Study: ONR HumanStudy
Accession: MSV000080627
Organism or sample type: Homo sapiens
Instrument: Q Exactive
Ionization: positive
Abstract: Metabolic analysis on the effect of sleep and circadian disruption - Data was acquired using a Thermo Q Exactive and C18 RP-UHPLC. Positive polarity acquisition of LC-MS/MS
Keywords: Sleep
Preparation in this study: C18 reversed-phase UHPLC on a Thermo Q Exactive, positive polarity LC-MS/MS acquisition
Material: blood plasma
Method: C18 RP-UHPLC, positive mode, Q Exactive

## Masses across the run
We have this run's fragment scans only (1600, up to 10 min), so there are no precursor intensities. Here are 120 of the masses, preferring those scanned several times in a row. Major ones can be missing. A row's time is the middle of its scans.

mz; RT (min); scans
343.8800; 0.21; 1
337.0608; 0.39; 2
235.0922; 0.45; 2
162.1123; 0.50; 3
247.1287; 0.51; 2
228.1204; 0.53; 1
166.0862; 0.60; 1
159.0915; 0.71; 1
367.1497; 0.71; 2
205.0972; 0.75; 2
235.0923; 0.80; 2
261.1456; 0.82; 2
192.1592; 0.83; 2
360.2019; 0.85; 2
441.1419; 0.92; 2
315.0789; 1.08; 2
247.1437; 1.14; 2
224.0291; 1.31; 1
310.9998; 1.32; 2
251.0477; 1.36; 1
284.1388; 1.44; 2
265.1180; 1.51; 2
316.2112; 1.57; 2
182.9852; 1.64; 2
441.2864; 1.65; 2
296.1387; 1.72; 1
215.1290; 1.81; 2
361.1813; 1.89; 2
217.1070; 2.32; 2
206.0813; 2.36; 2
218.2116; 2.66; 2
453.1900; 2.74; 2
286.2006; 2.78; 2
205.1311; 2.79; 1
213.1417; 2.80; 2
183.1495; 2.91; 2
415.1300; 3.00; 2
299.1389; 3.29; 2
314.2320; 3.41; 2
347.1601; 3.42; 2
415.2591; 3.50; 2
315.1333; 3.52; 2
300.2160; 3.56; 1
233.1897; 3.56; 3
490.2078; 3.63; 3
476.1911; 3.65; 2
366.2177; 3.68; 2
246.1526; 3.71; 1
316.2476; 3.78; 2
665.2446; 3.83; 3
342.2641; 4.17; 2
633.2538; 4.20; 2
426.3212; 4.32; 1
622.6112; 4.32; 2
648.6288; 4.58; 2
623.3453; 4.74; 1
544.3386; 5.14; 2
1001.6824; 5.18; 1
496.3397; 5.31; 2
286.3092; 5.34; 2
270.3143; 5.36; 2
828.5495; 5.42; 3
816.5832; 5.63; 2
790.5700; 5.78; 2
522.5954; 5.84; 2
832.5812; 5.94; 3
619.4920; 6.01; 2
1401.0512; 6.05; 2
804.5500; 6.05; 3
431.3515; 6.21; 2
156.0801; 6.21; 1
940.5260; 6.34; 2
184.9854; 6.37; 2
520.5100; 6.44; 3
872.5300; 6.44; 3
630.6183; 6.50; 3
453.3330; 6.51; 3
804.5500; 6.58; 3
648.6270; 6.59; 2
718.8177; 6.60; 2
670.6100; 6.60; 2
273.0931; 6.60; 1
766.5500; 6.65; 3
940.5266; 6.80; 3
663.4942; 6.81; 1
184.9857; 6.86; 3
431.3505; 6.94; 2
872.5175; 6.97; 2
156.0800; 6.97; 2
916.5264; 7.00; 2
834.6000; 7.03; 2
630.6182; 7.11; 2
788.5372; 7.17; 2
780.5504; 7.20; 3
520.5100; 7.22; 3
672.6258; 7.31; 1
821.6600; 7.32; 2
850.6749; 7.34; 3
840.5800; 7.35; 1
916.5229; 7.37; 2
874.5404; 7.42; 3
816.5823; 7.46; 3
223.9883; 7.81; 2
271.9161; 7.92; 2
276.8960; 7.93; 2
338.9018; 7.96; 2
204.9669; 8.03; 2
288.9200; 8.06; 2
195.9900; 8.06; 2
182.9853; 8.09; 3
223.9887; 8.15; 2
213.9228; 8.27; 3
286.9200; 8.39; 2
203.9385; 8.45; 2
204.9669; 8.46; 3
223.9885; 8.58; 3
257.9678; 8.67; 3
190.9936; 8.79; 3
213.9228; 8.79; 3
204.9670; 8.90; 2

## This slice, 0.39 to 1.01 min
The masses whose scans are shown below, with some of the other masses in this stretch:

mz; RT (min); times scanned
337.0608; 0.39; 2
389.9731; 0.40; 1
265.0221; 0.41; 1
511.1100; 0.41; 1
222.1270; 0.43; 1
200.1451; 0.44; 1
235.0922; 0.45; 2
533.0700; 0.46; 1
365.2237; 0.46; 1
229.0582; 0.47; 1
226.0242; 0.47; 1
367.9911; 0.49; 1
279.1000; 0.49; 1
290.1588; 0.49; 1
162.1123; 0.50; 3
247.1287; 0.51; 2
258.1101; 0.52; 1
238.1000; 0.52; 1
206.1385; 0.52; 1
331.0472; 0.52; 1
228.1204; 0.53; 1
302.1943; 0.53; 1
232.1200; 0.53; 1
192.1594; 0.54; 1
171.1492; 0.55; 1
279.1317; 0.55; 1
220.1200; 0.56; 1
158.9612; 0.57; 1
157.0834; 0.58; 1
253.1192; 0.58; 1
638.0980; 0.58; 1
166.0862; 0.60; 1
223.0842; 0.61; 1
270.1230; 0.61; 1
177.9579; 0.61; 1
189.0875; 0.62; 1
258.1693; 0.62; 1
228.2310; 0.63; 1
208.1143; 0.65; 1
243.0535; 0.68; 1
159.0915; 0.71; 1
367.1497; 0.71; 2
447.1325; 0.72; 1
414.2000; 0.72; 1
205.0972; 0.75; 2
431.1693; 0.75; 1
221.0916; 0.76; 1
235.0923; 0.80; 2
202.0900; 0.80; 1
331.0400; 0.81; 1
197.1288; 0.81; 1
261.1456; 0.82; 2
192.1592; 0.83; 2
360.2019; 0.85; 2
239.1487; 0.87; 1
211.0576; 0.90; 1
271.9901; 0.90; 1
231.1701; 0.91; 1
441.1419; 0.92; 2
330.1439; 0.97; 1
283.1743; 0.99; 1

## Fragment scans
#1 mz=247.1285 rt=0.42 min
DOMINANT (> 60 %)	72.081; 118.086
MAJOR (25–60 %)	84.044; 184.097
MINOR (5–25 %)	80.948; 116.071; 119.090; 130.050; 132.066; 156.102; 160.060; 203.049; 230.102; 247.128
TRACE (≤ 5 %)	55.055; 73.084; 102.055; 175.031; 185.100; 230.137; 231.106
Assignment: Precursor loses NH3 to 230.102, C5H7NO3 to 118.086. Assigned product ions: 118.086 C5H12NO2+, 84.044 C4H6NO+, 72.081 C4H10N+. Tentatively gamma-glutamylvaline, CC(C)C(NC(=O)CCC(N)C(=O)O)C(=O)O (C10H18N2O5, [M+H]+). Likely class: Carboxylic acids and derivatives.
Possible structures for C10H18N2O5 [M+H]+ (probability):
- 70% gamma-glutamylvaline, CC(C)C(NC(=O)CCC(N)C(=O)O)C(=O)O
- 4% 2-amino-5-[[(1S)-1-carboxybutyl]amino]-5-oxopentanoic acid, CCCC(NC(=O)CCC(N)C(=O)O)C(=O)O
- 26% other

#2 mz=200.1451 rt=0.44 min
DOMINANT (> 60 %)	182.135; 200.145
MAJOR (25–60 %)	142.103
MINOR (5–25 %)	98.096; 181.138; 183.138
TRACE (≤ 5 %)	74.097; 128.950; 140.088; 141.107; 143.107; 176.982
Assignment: Triisopropanolamine borate, C9H18BNO3, [M+H]+, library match (level 2). SMILES CC1CN2CC(C)OB(O1)OC(C)C2 No standard was run, so an isomer is possible.

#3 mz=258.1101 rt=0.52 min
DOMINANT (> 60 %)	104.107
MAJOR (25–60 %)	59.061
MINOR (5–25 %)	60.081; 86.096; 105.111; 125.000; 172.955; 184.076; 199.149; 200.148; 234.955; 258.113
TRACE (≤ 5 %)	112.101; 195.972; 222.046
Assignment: Fragment formulas: 125.000 C2H6O4P+, 104.107 C5H14NO+, 86.096 C5H12N+, 60.081 C3H10N+. Ion formula C8H21NO6P+; adduct and structure open.

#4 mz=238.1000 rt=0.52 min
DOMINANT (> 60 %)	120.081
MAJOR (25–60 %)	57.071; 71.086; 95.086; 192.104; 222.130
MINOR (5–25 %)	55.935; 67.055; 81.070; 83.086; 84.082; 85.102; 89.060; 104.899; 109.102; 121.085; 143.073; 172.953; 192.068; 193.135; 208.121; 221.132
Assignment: Comes out with scan 2, and together they fit one molecule, C9H18BNO3, as [M+H]+ there and [M+K]+ here. Going by this scan only: Small ions: 120.081 C8H10N+, 95.086 C7H11+, 83.086 C6H11+, 71.086 C5H11+, 57.071 C4H9+. Ranked ion formulas (unconfirmed): C13H17ClNO+ 0.15. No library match.

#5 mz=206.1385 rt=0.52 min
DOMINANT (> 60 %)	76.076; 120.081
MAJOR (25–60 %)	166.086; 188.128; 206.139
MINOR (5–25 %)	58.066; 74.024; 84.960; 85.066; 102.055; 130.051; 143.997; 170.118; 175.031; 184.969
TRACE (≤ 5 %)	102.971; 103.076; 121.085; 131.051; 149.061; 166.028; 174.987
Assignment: Precursor loses H2O to 188.128, 2 H2O to 170.118. Peaks explained: 188.128 C9H18NO3+, 170.118 C9H16NO2+, 120.081 C8H10N+, 102.055 C4H8NO2+, 76.076 C3H10NO+, 58.066 C3H8N+. Likely Dexpanthenol, CC(C)(CO)C(O)C(=O)NCCCO (C9H19NO4, [M+H]+).
Possible structures for C9H19NO4 [M+H]+ (probability):
- 71% Dexpanthenol, CC(C)(CO)C(O)C(=O)NCCCO
- 29% other

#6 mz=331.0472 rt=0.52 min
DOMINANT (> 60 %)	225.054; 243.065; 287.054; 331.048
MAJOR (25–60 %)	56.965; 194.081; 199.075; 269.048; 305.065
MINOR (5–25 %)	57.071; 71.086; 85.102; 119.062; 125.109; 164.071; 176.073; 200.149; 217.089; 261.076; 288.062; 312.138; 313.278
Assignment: Likely metal adduct ion.

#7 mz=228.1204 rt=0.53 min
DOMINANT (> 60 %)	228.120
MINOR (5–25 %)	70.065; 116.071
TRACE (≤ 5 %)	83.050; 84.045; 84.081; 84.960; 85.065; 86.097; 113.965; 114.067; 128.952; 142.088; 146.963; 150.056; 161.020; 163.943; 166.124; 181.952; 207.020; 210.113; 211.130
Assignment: Elutes with scan 5, and together they fit one molecule, C9H19NO4, as [M+H]+ there and [M+Na]+ here. Tentatively Dexpanthenol, CC(C)(CO)C(O)C(=O)NCCCO (C9H19NO4, [M+Na]+). This ion alone may not settle the call.

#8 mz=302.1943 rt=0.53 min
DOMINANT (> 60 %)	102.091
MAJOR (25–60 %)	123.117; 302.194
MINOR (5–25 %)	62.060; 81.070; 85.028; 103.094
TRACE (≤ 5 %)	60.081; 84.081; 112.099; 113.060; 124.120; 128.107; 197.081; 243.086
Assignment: Assigned product ions: 123.117 C9H15+, 102.091 C5H12NO+, 85.028 C4H5O2+, 62.060 C2H8NO+. Tentatively CC1(C)CC(OC(=O)CCC(=O)O)CC(C)(C)N1CCO (C15H27NO5, [M+H]+).
Possible structures for C15H27NO5 [M+H]+ (probability):
- 64% CC1(C)CC(OC(=O)CCC(=O)O)CC(C)(C)N1CCO
- 5% CC1(C)CC(O)CC(C)(C)N1CCOC(=O)CCC(=O)O
- 4% CCON1C(C)(C)CC(OC(=O)CCC(=O)O)CC1(C)C
- 3% CC(O)N1C(C)(C)CC(OC(=O)CCC(=O)O)CC1(C)C
- 24% other

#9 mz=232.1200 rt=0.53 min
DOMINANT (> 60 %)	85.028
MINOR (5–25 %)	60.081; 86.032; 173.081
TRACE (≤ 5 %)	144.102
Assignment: Fragments: 173.081 C8H13O4+, 85.028 C4H5O2+, 60.081 C3H10N+. Best ion formula, uncertain: C10H18NO5+.

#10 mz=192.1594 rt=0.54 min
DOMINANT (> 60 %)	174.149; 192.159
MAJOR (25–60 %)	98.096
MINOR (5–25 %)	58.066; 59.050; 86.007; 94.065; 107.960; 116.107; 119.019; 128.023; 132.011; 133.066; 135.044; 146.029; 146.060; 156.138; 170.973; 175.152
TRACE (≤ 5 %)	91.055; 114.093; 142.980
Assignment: Precursor loses H2O to 174.149, 2 H2O to 156.138. Assigned product ions: 174.149 C9H20NO2+, 156.138 C9H18NO+, 98.096 C6H12N+, 58.066 C3H8N+. Tentatively Triisopropanolamine, CC(O)CN(CC(C)O)CC(C)O (C9H21NO3, [M+H]+).
Possible structures for C9H21NO3 [M+H]+ (probability):
- 60% Triisopropanolamine, CC(O)CN(CC(C)O)CC(C)O
- 40% other

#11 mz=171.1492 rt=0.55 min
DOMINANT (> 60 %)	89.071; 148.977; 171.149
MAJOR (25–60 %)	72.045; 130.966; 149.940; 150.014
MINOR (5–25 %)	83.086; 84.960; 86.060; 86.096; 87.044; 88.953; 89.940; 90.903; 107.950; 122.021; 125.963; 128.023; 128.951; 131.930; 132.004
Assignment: Peaks explained: 89.071 C3H9N2O+, 86.096 C5H12N+, 83.086 C6H11+, 72.045 C3H6NO+. Best ion formula, uncertain: C9H19N2O+. Some main peaks are unassigned, so the spectrum may be mixed.

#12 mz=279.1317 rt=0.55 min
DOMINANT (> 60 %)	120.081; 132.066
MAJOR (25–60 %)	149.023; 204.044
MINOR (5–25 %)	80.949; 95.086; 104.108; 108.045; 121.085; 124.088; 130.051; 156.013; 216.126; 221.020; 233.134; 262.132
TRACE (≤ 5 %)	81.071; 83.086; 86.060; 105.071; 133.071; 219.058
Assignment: Tentatively tyrosyl-proline, NC(Cc1ccc(O)cc1)C(=O)N1CCCC1C(=O)O or a related isomer (C14H18N2O4, [M+H]+). This scan alone may not settle the call.
Possible structures for C14H18N2O4 [M+H]+ (probability):
- 30% tyrosyl-proline, NC(Cc1ccc(O)cc1)C(=O)N1CCCC1C(=O)O
- 70% other

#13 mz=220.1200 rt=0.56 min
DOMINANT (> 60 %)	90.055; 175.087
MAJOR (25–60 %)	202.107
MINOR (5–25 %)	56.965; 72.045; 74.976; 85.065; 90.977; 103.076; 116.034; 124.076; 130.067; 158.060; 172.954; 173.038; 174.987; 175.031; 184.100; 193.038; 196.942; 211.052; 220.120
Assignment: Precursor loses 2 H2O to 184.100. Small ions: 103.076 C5H11O2+, 72.045 C3H6NO+. No confident formula. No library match.

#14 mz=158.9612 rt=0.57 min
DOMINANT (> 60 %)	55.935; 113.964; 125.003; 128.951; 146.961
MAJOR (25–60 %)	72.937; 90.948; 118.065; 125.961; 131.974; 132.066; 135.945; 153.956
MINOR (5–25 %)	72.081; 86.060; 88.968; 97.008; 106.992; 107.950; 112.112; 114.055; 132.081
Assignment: Likely inorganic or metal-containing ion.

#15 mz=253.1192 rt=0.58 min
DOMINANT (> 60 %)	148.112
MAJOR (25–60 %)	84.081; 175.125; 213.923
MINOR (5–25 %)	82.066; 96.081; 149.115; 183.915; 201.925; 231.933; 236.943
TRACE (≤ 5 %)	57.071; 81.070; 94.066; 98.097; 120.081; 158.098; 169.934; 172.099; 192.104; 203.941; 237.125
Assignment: Best ion formula, uncertain: C12H17N2O4+. This scan alone may not settle the call.

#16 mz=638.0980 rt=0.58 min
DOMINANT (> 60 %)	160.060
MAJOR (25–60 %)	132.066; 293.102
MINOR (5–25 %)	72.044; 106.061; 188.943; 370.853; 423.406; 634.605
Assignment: Small ions: 132.066 C5H10NO3+, 72.044 C3H6NO+. No confident formula. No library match.

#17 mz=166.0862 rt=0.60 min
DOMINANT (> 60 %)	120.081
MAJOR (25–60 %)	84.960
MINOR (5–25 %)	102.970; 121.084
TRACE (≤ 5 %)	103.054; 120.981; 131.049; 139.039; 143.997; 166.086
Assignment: Precursor loses CH2O2 to 120.081. Likely Phenylalanine, NC(Cc1ccccc1)C(=O)O (C9H11NO2, [M+H]+).
Possible structures for C9H11NO2 [M+H]+ (probability):
- 83% Phenylalanine, NC(Cc1ccccc1)C(=O)O
- 17% other

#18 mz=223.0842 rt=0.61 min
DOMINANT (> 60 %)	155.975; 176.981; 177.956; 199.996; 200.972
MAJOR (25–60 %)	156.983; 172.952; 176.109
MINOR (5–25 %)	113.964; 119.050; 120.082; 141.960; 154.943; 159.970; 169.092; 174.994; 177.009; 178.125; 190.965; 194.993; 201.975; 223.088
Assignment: Small ions: 120.082 C8H10N+. No confident formula. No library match.

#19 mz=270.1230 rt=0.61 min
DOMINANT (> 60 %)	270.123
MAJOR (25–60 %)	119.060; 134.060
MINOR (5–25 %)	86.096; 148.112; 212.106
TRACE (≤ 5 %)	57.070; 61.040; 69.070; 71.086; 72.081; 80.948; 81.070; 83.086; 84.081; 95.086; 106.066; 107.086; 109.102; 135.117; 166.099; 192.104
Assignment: Assigned product ions: 212.106 C14H14NO+, 134.060 C8H8NO+, 119.060 C7H7N2+, 84.081 C5H10N+, 81.070 C6H9+, 69.070 C5H9+. C15H16N3O2+; most likely C15H15N3O2 as [M+H]+. No structure assigned.

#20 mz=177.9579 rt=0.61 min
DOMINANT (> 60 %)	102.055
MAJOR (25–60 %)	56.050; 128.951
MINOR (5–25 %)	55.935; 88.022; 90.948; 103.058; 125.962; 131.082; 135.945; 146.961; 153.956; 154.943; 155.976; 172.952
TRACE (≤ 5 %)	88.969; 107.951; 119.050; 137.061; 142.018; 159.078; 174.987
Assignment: Likely inorganic or metal-containing ion.

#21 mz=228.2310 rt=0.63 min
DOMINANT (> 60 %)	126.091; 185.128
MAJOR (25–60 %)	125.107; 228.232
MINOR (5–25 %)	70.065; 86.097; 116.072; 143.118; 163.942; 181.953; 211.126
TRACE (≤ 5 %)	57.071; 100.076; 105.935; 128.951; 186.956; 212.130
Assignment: Best ion formula, uncertain: C14H30NO+. This scan alone may not settle the call. Some main peaks are unassigned, so the spectrum may be mixed.

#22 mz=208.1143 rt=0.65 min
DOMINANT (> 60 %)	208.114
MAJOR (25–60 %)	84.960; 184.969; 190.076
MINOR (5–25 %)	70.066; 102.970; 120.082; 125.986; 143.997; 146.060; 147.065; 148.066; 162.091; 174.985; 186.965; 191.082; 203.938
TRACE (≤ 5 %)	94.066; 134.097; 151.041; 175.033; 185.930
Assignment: Small ions: 134.097 C9H12N+, 94.066 C6H8N+, 70.066 C4H8N+. No confident formula. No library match.

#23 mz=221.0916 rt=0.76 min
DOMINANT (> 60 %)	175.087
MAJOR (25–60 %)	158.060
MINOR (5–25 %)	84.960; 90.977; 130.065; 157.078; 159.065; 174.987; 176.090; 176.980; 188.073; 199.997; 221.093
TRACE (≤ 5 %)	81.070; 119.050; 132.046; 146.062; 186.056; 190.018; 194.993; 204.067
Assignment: Precursor loses CH2O2 to 175.087. C11H13N2O3+; most likely C11H12N2O3 as [M+H]+. No structure assigned. This scan alone may not settle the call.
Possible structures for C11H12N2O3 [M+H]+ (probability):
- 7% Oxindolylalanine, NC(CC1C(=O)Nc2ccccc21)C(=O)O
- 6% 2-hydroxy-tryptophan, NC(Cc1c(O)[nH]c2ccccc12)C(=O)O
- 87% other

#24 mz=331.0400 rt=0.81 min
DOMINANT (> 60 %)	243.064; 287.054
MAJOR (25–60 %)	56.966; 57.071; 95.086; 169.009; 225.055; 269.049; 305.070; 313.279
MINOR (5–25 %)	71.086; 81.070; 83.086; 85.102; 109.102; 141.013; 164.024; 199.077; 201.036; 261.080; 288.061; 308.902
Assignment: Small ions: 109.102 C8H13+, 95.086 C7H11+, 85.102 C6H13+, 71.086 C5H11+, 57.071 C4H9+. No confident formula. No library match.

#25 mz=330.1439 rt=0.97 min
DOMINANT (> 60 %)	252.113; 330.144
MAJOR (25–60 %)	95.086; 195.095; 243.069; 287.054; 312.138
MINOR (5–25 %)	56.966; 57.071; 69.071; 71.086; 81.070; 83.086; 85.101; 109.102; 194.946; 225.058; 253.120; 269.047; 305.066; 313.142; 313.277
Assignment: Small ions: 109.102 C8H13+, 95.086 C7H11+, 83.086 C6H11+, 71.086 C5H11+, 57.071 C4H9+. No confident formula. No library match.

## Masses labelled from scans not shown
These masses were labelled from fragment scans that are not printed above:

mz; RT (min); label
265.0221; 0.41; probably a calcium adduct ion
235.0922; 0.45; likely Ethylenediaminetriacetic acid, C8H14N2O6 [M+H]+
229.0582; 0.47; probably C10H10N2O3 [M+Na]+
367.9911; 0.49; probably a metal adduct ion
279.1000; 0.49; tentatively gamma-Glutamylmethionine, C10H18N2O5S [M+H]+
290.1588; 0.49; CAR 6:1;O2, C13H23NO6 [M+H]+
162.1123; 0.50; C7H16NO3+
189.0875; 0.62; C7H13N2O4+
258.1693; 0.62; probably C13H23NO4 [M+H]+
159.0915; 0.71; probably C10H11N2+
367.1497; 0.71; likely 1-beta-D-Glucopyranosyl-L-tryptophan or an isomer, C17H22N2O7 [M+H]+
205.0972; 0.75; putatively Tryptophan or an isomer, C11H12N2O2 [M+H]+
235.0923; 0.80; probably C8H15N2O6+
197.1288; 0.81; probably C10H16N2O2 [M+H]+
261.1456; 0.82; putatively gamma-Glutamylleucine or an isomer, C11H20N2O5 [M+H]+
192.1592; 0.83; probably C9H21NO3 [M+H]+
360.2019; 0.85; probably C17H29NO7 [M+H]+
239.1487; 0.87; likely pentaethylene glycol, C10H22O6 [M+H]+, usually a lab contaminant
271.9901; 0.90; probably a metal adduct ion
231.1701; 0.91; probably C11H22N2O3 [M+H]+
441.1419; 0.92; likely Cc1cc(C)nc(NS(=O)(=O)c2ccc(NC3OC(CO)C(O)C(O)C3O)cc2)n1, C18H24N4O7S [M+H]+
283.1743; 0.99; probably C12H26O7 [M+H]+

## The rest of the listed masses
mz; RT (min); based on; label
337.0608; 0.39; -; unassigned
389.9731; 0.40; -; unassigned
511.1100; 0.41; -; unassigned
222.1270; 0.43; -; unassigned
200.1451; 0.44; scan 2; putatively Triisopropanolamine borate, C9H18BNO3 [M+H]+, usually a lab contaminant
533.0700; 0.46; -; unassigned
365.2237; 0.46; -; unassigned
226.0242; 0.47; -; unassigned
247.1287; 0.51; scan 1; tentatively gamma-glutamylvaline, C10H18N2O5 [M+H]+
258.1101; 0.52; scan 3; C8H21NO6P+
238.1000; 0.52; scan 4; unassigned
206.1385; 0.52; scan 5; likely Dexpanthenol, C9H19NO4 [M+H]+
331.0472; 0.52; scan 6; probably a metal adduct ion
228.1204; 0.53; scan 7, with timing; probably [M+Na]+ of the molecule that gives 206.1385 (likely Dexpanthenol)
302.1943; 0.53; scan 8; tentatively CC1(C)CC(OC(=O)CCC(=O)O)CC(C)(C)N1CCO, C15H27NO5 [M+H]+, usually a lab contaminant
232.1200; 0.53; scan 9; tentatively C10H18NO5+
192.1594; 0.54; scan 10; tentatively Triisopropanolamine, C9H21NO3 [M+H]+, usually a lab contaminant
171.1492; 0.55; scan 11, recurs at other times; tentatively C9H19N2O+ (the spectrum may be mixed) (perhaps background, or a peak's tail)
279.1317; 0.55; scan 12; tentatively tyrosyl-proline or an isomer, C14H18N2O4 [M+H]+
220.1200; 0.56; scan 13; unassigned
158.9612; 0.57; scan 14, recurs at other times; probably an inorganic or metal-containing ion (perhaps background, or a peak's tail)
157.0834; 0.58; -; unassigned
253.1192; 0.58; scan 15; tentatively C12H17N2O4+
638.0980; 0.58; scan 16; unassigned
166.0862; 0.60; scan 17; likely Phenylalanine, C9H11NO2 [M+H]+
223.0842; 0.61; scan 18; unassigned
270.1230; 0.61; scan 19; probably C15H15N3O2 [M+H]+
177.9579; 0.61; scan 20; probably an inorganic or metal-containing ion
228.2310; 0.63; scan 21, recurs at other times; tentatively C14H30NO+ (the spectrum may be mixed) (perhaps background, or a peak's tail)
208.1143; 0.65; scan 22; unassigned
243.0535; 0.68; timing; probably [M+K]+ of the molecule that gives 205.0972 (putatively Tryptophan or an isomer)
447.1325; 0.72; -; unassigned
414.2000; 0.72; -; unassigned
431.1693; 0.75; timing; probably [2M+Na]+ of the molecule that gives 205.0972 (putatively Tryptophan or an isomer)
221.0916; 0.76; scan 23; probably C11H12N2O3 [M+H]+
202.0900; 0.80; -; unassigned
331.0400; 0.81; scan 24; unassigned
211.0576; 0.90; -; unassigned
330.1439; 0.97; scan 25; unassigned

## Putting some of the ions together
- At 0.52 min, 2 masses probably come from one molecule, likely Dexpanthenol (C9H19NO4): 206.1385 [M+H]+ and 228.1204 [M+Na]+.
- At 0.75 min, 3 masses probably come from one molecule, putatively Tryptophan or an isomer (C11H12N2O2): 205.0972 [M+H]+, 243.0535 [M+K]+ and 431.1693 [2M+Na]+.